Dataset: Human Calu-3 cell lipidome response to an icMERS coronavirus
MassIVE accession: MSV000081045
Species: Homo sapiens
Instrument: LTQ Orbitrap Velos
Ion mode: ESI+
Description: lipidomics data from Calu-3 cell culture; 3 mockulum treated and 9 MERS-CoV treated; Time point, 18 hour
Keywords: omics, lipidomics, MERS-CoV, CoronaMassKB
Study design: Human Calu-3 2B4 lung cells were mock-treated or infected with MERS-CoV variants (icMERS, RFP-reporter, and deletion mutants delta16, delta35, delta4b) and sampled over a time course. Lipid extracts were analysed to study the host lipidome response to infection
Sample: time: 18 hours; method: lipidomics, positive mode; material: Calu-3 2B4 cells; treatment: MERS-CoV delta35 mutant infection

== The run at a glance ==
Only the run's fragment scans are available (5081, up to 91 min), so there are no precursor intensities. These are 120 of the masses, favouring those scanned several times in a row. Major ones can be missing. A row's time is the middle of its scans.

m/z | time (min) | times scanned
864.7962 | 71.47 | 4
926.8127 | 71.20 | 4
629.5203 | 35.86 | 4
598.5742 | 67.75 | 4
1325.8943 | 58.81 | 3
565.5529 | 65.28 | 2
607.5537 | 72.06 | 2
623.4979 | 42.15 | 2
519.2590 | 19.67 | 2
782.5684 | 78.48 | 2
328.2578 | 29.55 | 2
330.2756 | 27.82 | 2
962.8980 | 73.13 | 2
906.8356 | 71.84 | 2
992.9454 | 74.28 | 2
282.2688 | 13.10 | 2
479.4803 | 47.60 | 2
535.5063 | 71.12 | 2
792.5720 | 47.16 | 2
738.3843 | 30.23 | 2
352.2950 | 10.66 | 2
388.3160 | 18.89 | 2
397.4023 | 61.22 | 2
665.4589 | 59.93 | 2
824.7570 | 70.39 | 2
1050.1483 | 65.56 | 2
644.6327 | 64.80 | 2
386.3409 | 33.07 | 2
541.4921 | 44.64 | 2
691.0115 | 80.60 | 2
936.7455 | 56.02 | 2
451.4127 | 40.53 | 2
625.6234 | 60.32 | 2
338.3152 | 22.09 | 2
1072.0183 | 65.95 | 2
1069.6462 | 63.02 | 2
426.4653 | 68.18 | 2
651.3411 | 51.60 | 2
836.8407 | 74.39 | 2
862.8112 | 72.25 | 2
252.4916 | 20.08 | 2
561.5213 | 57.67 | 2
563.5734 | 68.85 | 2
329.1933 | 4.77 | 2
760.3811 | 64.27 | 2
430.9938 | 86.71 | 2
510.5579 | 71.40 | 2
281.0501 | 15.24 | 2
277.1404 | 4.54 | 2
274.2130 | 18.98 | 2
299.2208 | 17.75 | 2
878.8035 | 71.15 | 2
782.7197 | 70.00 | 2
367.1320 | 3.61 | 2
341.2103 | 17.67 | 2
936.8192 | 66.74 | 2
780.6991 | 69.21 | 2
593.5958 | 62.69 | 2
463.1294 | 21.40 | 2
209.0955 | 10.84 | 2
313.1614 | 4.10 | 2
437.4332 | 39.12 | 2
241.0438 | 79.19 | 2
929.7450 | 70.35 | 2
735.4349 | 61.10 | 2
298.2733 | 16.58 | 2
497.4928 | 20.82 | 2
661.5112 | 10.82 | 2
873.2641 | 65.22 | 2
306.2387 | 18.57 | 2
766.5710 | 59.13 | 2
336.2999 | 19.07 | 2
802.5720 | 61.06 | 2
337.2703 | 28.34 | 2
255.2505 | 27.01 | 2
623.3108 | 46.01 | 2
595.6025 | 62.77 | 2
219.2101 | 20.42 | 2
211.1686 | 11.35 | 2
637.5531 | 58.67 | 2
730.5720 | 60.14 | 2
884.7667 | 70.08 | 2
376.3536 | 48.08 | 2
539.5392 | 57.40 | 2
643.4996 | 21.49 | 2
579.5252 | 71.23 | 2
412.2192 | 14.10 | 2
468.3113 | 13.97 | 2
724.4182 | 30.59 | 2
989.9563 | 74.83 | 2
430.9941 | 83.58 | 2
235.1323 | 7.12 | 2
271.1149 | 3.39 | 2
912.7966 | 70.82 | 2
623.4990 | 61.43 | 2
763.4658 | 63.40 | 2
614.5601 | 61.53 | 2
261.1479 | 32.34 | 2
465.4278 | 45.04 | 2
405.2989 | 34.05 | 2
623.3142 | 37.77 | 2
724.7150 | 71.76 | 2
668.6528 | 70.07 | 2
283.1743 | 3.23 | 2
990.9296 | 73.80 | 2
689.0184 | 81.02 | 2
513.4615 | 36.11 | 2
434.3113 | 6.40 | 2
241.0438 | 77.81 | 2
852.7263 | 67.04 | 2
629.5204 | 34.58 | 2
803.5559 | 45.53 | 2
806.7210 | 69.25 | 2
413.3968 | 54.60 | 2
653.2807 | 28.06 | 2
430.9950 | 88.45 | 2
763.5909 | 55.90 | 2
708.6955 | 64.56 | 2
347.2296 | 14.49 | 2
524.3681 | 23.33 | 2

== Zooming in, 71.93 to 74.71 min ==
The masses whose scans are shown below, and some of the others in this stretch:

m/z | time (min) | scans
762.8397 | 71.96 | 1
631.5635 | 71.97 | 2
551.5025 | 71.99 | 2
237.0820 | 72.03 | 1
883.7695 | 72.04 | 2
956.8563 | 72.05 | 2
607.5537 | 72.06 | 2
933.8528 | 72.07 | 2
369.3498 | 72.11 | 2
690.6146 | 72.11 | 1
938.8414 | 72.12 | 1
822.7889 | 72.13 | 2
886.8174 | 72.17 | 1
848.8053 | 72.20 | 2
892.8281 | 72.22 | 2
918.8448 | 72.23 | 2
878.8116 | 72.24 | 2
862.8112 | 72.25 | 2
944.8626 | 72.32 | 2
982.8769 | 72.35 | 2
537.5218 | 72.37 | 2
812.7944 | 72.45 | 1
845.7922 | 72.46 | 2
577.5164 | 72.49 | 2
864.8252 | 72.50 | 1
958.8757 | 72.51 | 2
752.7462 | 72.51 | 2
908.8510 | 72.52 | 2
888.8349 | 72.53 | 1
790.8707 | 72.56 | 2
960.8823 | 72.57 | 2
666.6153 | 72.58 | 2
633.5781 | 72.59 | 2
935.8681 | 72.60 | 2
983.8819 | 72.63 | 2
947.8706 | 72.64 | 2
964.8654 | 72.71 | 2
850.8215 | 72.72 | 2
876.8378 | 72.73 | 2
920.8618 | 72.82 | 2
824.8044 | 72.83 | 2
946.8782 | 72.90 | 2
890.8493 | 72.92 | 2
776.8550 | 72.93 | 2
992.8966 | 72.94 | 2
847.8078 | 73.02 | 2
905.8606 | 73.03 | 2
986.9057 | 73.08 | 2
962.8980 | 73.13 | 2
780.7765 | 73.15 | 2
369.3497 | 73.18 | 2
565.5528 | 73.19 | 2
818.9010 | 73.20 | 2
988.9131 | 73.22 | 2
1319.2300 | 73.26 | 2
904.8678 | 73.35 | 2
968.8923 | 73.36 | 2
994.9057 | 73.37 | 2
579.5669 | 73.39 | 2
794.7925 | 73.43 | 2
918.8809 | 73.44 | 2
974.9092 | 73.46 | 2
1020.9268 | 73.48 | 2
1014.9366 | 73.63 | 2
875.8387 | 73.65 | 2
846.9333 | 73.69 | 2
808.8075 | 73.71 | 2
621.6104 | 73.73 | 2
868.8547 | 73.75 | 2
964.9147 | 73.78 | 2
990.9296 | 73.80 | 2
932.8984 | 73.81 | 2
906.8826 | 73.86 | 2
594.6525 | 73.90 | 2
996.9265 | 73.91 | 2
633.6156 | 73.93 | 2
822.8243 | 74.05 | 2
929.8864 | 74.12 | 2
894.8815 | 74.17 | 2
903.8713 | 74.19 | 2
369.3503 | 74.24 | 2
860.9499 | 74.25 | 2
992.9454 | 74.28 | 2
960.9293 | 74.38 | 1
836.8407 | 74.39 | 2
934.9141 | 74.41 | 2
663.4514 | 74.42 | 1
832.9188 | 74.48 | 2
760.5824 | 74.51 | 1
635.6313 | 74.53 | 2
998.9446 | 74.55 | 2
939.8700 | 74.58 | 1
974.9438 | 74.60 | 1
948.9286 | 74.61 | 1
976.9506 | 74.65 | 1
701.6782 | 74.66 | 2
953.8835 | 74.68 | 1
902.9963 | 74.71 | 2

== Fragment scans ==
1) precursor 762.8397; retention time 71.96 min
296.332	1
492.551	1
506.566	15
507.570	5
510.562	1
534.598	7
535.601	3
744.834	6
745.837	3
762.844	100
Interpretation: Tentatively hexadecyl-hydroxy-dioctadecylazanium, CCCCCCCCCCCCCCCCCC[N+](O)(CCCCCCCCCCCCCCCC)CCCCCCCCCCCCCCCCCC or a related isomer (C52H108NO, [M]+).
Annotated peaks: 296.332 C20H42N+; 492.551 C34H70N+; 506.566 C35H72N+; 510.562 C34H72NO+; 534.598 C37H76N+; 744.834 C52H106N+ (H2O lost); 762.844 C52H108NO+ precursor

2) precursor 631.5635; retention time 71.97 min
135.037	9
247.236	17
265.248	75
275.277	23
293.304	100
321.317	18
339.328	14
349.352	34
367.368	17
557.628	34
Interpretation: Tentative composition C41H75O4+. This scan alone may not settle the call. Much of the strong signal is not assigned to this ion.

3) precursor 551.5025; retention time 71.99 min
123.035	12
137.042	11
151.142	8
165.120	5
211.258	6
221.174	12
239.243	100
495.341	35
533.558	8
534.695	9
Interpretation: Composition C35H67O4+; not identified further. This scan alone may not settle the call.

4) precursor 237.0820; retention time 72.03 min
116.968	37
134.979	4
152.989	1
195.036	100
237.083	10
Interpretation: Reads as inorganic or metal-containing ion.

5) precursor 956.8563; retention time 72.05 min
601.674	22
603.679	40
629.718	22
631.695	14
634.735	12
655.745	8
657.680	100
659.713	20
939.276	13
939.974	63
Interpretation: Composition C61H114NO6+; not identified further. This scan alone may not settle the call.

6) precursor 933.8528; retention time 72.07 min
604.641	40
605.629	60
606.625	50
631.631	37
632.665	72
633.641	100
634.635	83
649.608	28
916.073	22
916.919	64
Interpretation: Tentative composition C58H113N2O6+. This scan alone may not settle the call.

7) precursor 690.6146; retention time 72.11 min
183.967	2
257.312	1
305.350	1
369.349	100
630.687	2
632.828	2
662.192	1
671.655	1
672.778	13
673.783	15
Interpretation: Lipid: CE 20:4 (C47H76O2, [M+NH4]+).

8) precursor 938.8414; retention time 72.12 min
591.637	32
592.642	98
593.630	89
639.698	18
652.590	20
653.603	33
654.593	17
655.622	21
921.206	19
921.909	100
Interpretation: Tentative composition C61H110NO5+. The selected precursor is its M+2 isotope peak.

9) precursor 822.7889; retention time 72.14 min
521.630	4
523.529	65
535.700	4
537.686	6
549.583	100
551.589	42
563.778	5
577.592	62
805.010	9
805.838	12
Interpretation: Tentative composition C52H104NO5+. This scan alone may not settle the call.
Annotated peaks: 577.592 C39H77O2+

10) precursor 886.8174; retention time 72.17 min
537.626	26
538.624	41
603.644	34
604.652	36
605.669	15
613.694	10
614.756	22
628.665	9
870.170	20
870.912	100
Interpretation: Tentative composition C57H108NO5+. This scan alone may not settle the call.

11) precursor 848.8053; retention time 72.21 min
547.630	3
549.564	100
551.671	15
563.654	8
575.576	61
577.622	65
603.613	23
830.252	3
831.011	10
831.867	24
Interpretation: Tentative composition C54H106NO5+. This scan alone may not settle the call.

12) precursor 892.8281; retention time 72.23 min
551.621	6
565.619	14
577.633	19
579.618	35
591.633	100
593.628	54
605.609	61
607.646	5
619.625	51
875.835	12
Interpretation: Tentative composition C56H110NO6+.

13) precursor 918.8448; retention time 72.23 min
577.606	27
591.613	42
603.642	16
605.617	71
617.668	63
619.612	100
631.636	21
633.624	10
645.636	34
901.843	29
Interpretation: Composition C58H112NO6+; not identified further. This scan alone may not settle the call.

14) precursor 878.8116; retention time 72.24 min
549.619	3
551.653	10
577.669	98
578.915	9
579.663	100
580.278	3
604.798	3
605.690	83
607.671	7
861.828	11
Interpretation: Tentative composition C55H108NO6+. This scan alone may not settle the call.

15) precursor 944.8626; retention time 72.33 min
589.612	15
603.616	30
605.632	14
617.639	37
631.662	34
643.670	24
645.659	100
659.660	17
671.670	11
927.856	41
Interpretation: Tentative composition C60H114NO6+. This scan alone may not settle the call.

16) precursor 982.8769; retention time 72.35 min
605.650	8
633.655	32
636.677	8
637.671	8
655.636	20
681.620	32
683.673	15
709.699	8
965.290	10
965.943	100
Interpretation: Tentative composition C63H116NO6+. Much of the strong signal is not assigned to this ion.

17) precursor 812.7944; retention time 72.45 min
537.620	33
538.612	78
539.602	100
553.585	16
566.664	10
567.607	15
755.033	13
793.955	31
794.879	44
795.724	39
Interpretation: Tentative composition C51H104NO5+. The selected precursor is its M+2 isotope peak.

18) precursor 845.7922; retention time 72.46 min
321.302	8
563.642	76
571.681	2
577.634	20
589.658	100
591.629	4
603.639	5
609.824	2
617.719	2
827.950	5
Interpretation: Tentative composition C55H105O5+. This scan alone may not settle the call. Much of the strong signal is not assigned to this ion.

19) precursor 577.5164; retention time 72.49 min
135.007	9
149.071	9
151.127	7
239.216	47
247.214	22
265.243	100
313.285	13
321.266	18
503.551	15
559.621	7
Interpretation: Composition C37H69O4+; not identified further. This scan alone may not settle the call. Much of the strong signal is not assigned to this ion.

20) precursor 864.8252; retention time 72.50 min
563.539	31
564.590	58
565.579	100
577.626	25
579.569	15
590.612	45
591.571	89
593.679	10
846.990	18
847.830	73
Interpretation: Tentative composition C55H108NO5+. The selected precursor is its M+2 isotope peak.

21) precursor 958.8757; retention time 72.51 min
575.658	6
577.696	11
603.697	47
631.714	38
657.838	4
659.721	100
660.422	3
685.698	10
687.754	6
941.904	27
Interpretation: Tentative composition C61H116NO6+.

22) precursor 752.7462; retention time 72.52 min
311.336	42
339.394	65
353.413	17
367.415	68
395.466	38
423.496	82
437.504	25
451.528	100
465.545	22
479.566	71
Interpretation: Tentative composition C48H98NO4+. This scan alone may not settle the call.

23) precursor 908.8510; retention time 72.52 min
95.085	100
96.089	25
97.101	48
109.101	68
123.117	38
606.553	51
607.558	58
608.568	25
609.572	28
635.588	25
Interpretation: Tentative composition C57H112NO6+. The selected precursor is its M+2 isotope peak.

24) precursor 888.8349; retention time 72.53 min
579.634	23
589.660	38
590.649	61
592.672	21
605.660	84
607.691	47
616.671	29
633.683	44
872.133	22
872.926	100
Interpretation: Tentative composition C57H110NO5+.

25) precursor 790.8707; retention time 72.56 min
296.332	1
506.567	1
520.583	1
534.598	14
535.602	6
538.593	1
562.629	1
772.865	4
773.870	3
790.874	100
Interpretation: Tentatively N,N-dioctadecyloctadecan-1-amine oxide, CCCCCCCCCCCCCCCCCC[N+]([O-])(CCCCCCCCCCCCCCCCCC)CCCCCCCCCCCCCCCCCC or a related isomer (C54H111NO, [M+H]+).
Annotated peaks: 296.332 C20H42N+; 506.567 C35H72N+; 520.583 C36H74N+; 534.598 C37H76N+; 538.593 C36H76NO+; 562.629 C39H80N+; 772.865 C54H110N+ (H2O lost); 790.874 C54H112NO+ precursor

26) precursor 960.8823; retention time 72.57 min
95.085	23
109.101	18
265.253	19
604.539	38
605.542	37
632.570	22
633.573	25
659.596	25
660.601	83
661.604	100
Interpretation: Composition C61H116NO6+; not identified further. The selected precursor is its M+2 isotope peak.

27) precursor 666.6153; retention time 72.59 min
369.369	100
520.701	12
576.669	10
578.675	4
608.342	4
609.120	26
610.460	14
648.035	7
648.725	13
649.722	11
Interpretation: Tentative composition C45H80NO2+. This scan alone may not settle the call.

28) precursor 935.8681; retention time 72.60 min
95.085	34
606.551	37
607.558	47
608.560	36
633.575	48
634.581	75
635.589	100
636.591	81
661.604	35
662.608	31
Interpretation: Small ions: 95.085 C7H11+. Formula: undetermined. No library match.

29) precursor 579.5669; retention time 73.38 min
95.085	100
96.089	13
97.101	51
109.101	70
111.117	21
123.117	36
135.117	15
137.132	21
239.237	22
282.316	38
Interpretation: Small ions: 137.132 C10H17+, 135.117 C10H15+, 123.117 C9H15+, 111.117 C8H15+, 109.101 C8H13+, 97.101 C7H13+, 95.085 C7H11+. Ranked ion formulas (unconfirmed): C38H75O3+, score 0.15. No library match.

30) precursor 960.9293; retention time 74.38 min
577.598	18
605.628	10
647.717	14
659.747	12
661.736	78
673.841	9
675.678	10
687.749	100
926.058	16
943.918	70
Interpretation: Tentative composition C62H122NO5+. This scan alone may not settle the call.

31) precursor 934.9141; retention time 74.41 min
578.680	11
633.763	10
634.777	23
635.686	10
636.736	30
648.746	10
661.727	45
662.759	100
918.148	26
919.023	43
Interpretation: Tentative composition C60H120NO5+. This scan alone may not settle the call.

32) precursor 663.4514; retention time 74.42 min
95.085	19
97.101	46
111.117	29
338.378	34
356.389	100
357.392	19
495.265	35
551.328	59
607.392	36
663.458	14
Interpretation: [M+H]+ of C42H63O4P; best candidate, uncertain: Tris(2,4-di-tert-butylphenyl)phosphate, CC(C)(C)c1ccc(OP(=O)(Oc2ccc(C(C)(C)C)cc2C(C)(C)C)Oc2ccc(C(C)(C)C)cc2C(C)(C)C)c(C(C)(C)C)c1.
Possible structures for C42H63O4P [M+H]+ (probability): Tris(2,4-di-tert-butylphenyl)phosphate, CC(C)(C)c1ccc(OP(=O)(Oc2ccc(C(C)(C)C)cc2C(C)(C)C)Oc2ccc(C(C)(C)C)cc2C(C)(C)C)c(C(C)(C)C)c1: 0.60; not listed: 0.40
Annotated peaks: 95.085 C7H11+; 97.101 C7H13+; 111.117 C8H15+; 495.265 C30H40O4P+; 551.328 C34H48O4P+; 607.392 C38H56O4P+ (C4H8 lost); 663.458 C42H64O4P+ precursor

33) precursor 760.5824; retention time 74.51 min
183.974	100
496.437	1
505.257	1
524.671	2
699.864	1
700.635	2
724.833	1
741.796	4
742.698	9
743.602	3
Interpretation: Composition C42H83NO8P+; not identified further. This scan alone may not settle the call. Much of the strong signal is not assigned to this ion.

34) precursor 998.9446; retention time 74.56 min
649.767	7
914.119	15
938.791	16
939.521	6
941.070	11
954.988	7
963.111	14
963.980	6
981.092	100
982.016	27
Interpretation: Tentative composition C65H124NO5+. This scan alone may not settle the call.

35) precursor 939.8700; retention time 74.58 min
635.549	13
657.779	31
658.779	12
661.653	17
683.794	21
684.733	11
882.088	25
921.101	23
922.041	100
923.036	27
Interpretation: Tentative composition C60H116NaO5+. This ion alone may not settle the call.

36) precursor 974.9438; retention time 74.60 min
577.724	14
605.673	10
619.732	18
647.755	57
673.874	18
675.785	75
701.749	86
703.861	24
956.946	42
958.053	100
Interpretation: Tentative composition C63H124NO5+.

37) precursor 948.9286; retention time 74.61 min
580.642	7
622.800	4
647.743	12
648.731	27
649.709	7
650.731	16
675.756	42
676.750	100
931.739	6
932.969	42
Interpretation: Tentative composition C61H122NO5+.

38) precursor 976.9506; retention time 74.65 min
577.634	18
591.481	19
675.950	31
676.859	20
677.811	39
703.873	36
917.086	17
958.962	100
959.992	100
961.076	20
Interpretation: Tentative composition C63H124NO5+. The selected precursor is its M+2 isotope peak.

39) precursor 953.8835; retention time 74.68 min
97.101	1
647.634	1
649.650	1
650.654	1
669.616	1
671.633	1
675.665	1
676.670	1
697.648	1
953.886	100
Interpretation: Tentative composition C61H118NaO5+.
Annotated peaks: 97.101 C7H13+; 649.650 C43H85O3+; 669.616 C43H82NaO3+; 697.648 C45H86NaO3+; 953.886 C61H118NaO5+ precursor

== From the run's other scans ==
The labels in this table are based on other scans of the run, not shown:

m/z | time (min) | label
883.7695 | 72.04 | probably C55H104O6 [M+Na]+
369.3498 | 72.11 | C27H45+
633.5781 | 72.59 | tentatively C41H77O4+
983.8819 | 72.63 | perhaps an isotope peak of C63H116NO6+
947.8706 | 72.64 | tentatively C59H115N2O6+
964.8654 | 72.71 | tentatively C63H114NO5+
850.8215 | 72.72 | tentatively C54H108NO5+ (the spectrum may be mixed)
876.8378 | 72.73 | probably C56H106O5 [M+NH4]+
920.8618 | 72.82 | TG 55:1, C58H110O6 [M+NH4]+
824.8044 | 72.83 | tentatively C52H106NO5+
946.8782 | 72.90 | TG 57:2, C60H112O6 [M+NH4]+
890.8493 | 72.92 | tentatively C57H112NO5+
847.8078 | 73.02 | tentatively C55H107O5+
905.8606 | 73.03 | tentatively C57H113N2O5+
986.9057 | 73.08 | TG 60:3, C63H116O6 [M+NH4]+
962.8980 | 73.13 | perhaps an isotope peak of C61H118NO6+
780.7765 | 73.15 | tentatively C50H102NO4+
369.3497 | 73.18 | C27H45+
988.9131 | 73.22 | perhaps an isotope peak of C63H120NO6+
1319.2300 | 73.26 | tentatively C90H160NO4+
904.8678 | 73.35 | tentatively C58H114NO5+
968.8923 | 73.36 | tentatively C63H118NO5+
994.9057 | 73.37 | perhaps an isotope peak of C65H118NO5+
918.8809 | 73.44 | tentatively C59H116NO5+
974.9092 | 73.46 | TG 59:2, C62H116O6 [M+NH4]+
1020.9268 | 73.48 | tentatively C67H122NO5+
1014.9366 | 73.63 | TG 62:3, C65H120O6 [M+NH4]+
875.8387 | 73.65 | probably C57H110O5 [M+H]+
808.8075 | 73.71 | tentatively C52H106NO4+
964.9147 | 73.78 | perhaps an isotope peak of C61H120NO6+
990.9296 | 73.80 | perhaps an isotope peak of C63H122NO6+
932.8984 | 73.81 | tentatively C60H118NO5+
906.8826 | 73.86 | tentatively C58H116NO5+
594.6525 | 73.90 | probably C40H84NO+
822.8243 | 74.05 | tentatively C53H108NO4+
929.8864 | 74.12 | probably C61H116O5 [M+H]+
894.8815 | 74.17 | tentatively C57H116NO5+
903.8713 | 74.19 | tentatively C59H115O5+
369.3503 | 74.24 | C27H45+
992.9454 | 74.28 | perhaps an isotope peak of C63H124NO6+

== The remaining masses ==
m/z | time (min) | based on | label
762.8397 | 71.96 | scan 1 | tentatively hexadecyl-hydroxy-dioctadecylazanium or an isomer, C52H108NO [M]+, usually a lab contaminant
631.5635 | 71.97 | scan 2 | tentatively C41H75O4+ (the spectrum may be mixed)
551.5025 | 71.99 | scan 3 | probably C35H67O4+
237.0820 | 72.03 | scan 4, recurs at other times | probably an inorganic or metal-containing ion (perhaps background, or a peak's tail)
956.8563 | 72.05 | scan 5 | probably C61H114NO6+
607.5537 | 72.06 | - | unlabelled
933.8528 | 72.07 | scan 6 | tentatively C58H113N2O6+
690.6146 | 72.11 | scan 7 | CE 20:4, C47H76O2 [M+NH4]+
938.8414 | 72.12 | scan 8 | perhaps an isotope peak of C61H110NO5+
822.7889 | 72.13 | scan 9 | tentatively C52H104NO5+
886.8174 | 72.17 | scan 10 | tentatively C57H108NO5+
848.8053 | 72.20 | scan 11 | tentatively C54H106NO5+
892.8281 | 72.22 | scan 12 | tentatively C56H110NO6+
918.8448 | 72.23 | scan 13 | probably C58H112NO6+
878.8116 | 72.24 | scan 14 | tentatively C55H108NO6+
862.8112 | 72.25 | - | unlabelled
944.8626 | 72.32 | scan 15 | tentatively C60H114NO6+
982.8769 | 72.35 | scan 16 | tentatively C63H116NO6+ (the spectrum may be mixed)
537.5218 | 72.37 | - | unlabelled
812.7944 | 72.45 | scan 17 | perhaps an isotope peak of C51H104NO5+
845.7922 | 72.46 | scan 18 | tentatively C55H105O5+ (the spectrum may be mixed)
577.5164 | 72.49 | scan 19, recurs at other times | probably C37H69O4+ (the spectrum may be mixed) (perhaps background, or a peak's tail)
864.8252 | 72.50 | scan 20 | perhaps an isotope peak of C55H108NO5+
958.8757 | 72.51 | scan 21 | tentatively C61H116NO6+
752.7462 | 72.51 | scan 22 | tentatively C48H98NO4+
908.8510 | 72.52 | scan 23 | perhaps an isotope peak of C57H112NO6+
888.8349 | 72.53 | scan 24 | tentatively C57H110NO5+
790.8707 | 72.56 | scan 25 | tentatively N,N-dioctadecyloctadecan-1-amine oxide or an isomer, C54H111NO [M+H]+, usually a lab contaminant
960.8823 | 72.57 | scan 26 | perhaps an isotope peak of C61H116NO6+
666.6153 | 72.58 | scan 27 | tentatively C45H80NO2+
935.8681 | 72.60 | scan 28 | unlabelled
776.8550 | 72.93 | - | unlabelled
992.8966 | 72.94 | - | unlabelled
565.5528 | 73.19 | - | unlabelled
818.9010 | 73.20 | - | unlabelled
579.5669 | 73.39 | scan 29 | unlabelled
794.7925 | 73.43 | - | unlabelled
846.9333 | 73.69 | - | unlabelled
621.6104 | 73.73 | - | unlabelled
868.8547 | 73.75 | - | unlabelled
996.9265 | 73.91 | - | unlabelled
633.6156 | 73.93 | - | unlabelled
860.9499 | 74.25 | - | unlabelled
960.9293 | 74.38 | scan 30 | tentatively C62H122NO5+
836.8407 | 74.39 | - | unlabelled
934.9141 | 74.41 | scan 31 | tentatively C60H120NO5+
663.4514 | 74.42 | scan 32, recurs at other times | tentatively Tris(2,4-di-tert-butylphenyl)phosphate, C42H63O4P [M+H]+, usually a lab contaminant (perhaps background, or a peak's tail)
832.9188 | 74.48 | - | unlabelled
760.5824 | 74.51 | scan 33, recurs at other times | probably C42H83NO8P+ (the spectrum may be mixed) (perhaps background, or a peak's tail)
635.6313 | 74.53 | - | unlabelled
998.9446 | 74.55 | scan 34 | tentatively C65H124NO5+
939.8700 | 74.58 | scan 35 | tentatively C60H116NaO5+
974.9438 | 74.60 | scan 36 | tentatively C63H124NO5+
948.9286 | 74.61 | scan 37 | tentatively C61H122NO5+
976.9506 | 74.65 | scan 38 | perhaps an isotope peak of C63H124NO5+
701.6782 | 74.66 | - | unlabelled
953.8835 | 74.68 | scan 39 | tentatively C61H118NaO5+
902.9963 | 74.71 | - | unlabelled